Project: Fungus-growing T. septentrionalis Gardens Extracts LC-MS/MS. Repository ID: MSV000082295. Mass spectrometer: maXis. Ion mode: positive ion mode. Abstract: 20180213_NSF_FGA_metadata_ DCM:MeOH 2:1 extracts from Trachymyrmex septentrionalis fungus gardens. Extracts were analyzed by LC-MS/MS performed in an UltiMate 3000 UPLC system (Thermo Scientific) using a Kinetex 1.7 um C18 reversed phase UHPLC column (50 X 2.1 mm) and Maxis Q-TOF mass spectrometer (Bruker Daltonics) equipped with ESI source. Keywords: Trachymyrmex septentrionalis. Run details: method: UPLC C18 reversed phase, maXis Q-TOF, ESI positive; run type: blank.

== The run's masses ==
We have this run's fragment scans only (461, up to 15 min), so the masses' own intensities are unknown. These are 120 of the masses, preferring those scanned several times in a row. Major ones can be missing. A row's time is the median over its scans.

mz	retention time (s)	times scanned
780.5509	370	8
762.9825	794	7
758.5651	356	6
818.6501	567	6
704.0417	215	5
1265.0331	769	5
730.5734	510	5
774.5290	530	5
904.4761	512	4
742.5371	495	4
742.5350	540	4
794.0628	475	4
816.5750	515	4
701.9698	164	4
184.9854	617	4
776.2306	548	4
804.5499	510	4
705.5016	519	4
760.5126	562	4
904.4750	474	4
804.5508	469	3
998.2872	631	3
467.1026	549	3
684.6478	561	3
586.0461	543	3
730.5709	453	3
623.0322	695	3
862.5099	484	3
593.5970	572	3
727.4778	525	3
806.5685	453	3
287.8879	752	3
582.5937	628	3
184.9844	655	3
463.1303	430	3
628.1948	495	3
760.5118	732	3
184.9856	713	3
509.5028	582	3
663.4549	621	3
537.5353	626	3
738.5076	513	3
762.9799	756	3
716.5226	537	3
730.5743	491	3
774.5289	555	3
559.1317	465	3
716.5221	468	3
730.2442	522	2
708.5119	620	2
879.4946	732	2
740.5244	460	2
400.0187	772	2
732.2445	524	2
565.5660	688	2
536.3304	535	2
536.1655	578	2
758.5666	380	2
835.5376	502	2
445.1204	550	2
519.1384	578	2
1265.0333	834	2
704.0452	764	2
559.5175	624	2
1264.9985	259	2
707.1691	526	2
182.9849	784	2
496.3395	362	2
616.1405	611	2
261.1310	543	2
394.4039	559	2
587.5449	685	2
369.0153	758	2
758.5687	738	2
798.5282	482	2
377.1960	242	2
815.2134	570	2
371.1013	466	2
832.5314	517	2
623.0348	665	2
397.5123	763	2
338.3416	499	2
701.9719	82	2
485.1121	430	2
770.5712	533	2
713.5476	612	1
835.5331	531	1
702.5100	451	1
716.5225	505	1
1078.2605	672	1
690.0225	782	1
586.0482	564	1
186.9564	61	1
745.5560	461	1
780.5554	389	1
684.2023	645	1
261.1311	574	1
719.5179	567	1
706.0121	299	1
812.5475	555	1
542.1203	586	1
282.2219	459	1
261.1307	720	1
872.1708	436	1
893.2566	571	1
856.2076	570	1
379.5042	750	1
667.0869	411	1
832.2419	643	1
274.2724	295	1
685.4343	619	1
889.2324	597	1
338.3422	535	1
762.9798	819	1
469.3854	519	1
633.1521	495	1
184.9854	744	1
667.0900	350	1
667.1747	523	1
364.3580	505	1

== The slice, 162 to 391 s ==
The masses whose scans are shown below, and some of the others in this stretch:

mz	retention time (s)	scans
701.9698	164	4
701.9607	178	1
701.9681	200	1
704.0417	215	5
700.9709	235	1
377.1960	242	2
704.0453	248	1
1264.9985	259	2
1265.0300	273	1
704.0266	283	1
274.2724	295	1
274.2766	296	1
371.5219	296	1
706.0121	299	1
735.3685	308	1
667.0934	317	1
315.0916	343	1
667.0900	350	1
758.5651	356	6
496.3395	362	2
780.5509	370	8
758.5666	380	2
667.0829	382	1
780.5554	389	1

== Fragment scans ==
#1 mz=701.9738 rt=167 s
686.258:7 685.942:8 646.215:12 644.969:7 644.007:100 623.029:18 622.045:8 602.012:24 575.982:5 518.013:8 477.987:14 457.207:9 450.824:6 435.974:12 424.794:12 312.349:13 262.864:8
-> Formula only (level 4): C20H23BrFNO18, [M+K]+.
Peak formulas, by exact mass: 685.942: C19H19BrFKNO18+ loss of CH4; 644.969: C18H23BrKO18+ loss of C2FN; 644.007: C20H23BrNO18+ loss of FK; 622.045: C20H22FKNO18+ loss of HBr

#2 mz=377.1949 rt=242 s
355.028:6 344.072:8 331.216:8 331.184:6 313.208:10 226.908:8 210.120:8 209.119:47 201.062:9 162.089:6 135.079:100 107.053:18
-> Likely Bisphenol A bis(2,3-dihydroxypropyl) ether, CC(C)(c1ccc(OCC(O)CO)cc1)c1ccc(OCC(O)CO)cc1 (C21H28O6, [M+H]+). This scan alone may not settle the call.
Peak formulas, by exact mass: 135.079: C9H11O+
Candidates for C21H28O6 [M+H]+, with the chance of each: 0.76 Bisphenol A bis(2,3-dihydroxypropyl) ether, CC(C)(c1ccc(OCC(O)CO)cc1)c1ccc(OCC(O)CO)cc1; 0.24 something else

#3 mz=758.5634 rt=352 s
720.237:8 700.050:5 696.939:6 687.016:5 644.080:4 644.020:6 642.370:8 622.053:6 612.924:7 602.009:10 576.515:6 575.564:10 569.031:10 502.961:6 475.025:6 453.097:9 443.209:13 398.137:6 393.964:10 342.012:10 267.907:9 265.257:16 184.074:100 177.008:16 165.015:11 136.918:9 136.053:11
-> A weak lead: PC 34:2, C42H80NO8P, [M+H]+.
Peak formulas, by exact mass: 184.074: C5H15NO4P+

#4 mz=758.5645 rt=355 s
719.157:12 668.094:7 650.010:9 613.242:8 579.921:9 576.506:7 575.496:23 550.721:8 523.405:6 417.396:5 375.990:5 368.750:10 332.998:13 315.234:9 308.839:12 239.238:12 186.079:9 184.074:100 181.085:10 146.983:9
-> Likely formula C42H80NO8P ([M+H]+, ion C42H81NO8P+).
Peak formulas, by exact mass: 315.234: C21H31O2+; 239.238: C16H31O+; 184.074: C5H15NO4P+; 181.085: C10H13O3+

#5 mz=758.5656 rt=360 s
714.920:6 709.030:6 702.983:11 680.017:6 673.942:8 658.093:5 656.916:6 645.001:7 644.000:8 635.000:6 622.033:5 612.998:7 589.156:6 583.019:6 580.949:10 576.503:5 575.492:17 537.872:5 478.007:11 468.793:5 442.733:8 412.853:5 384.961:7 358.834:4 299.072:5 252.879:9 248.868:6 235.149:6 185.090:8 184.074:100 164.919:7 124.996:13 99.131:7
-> Lipid: PC 34:2 (C42H80NO8P, [M+H]+).
Peak formulas, by exact mass: 235.149: C18H19+; 184.074: C5H15NO4P+

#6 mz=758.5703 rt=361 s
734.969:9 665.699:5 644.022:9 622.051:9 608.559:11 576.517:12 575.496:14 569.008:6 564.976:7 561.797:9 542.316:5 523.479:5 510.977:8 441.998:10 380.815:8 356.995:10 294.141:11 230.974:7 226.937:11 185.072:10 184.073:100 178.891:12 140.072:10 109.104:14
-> Level 3: PC 34:2 | C42H80NO8P | [M+H]+.
Peak formulas, by exact mass: 608.559: C38H74NO4+; 184.073: C5H15NO4P+; 140.072: C7H10NO2+

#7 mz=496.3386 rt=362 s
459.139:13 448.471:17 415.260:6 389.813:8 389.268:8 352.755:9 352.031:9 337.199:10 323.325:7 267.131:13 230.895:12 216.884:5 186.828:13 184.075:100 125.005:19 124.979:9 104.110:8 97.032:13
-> The ion is C24H51NO7P+. Likely class: Glycerophospholipids.
Peak formulas, by exact mass: 415.260: C22H40O5P+; 184.075: C12H10NO+

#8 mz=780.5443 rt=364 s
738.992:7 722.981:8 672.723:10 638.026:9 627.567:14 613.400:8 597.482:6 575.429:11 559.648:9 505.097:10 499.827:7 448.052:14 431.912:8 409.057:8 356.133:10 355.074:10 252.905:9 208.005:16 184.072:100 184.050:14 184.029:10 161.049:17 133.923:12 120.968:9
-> Best ion formula, uncertain: C42H80NNaO8P+. Another ion of the same compound would help confirm this.
Peak formulas, by exact mass: 627.567: C40H76NaO3+; 120.968: C2H2O4P+

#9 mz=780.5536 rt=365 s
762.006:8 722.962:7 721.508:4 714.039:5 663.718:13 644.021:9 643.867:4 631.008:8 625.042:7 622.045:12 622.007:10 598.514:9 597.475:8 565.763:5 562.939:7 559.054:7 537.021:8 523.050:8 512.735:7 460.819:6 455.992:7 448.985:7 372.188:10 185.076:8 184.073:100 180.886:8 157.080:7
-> Fragments are those of a phosphatidylcholine. Mass fits PC 36:5, C44H78NO8P, as [M+H]+.
Peak formulas, by exact mass: 184.073: C5H15NO4P+

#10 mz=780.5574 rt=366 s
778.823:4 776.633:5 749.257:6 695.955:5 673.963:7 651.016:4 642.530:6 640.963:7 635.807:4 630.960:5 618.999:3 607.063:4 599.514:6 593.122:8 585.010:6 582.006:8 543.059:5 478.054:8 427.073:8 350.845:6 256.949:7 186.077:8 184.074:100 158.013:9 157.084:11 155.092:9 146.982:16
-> Likely the lipid PC 36:5 (C44H78NO8P, [M+H]+). This scan alone may not settle the call.
Peak formulas, by exact mass: 599.514: C36H72O4P+; 184.074: C5H15NO4P+

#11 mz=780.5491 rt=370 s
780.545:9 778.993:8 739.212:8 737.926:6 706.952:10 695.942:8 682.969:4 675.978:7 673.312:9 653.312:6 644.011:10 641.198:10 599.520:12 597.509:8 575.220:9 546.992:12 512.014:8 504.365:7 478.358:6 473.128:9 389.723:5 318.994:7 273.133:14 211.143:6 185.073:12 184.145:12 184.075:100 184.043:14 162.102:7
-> Level 3: PC 36:5 | C44H78NO8P | [M+H]+.

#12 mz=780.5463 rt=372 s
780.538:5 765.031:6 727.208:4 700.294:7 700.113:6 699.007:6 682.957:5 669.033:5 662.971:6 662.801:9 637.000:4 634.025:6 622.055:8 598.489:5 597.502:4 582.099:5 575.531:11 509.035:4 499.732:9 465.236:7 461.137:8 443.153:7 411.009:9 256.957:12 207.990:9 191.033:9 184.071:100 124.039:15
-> The ion is C44H79NO8P+. This scan alone may not settle the call.

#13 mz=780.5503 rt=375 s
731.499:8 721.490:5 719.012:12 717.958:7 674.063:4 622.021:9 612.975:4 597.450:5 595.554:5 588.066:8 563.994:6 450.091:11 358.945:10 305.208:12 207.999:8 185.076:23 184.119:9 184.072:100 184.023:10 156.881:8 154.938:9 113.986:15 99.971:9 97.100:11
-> Lipid: PC 36:5 (C44H78NO8P, [M+H]+).
Peak formulas, by exact mass: 731.499: C43H72O7P+; 207.999: C5H7NO6P+; 184.072: C5H15NO4P+; 184.023: C7H6NO5+; 154.938: CO7P+; 97.100: C7H13+

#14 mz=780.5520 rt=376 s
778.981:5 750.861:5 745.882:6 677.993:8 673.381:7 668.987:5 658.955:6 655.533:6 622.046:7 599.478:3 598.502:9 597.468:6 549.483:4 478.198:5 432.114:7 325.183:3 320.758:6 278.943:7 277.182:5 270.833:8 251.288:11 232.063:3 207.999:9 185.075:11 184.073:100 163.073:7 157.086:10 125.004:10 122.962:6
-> Lipid: PC 36:5 (C44H78NO8P, [M+H]+).
Peak formulas, by exact mass: 207.999: C5H7NO6P+; 184.073: C5H15NO4P+; 157.086: C8H13O3+

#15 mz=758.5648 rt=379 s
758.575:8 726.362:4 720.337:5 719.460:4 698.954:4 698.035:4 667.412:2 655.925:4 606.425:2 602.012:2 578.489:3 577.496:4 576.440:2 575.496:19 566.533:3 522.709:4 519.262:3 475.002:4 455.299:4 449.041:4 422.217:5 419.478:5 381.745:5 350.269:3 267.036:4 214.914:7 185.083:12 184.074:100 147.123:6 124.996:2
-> Level 3: PC 34:2 | C42H80NO8P | [M+H]+.
Peak formulas, by exact mass: 758.575: C42H81NO8P+ precursor; 185.083: C12H11NO+•

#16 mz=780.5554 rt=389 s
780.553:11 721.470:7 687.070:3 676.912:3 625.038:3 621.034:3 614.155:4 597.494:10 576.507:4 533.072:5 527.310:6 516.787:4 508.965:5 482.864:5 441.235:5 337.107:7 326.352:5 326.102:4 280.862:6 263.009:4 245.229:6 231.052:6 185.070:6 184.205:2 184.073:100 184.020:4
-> [M+H]+ of PC 36:5, C44H78NO8P (rule-based lipid annotation).
Peak formulas, by exact mass: 780.553: C44H79NO8P+ precursor; 527.310: C28H48O7P+; 263.009: C12H8O5P+; 184.073: C5H15NO4P+

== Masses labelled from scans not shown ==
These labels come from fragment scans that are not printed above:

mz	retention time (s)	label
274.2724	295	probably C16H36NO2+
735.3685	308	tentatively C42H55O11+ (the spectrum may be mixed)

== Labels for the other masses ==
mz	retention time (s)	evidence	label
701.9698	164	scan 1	probably C20H23BrFNO18 [M+K]+
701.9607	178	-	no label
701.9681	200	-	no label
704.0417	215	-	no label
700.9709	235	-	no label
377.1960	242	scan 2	likely Bisphenol A bis(2,3-dihydroxypropyl) ether, C21H28O6 [M+H]+, usually a lab contaminant
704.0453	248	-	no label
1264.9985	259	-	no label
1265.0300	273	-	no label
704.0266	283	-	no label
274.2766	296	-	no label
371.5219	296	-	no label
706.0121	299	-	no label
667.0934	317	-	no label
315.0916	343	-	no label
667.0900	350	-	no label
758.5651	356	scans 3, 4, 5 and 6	PC 34:2, C42H80NO8P [M+H]+
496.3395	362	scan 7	C24H51NO7P+
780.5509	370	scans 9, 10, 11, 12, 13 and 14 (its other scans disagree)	PC 36:5, C44H78NO8P [M+H]+
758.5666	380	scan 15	PC 34:2, C42H80NO8P [M+H]+
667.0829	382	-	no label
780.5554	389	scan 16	PC 36:5, C44H78NO8P [M+H]+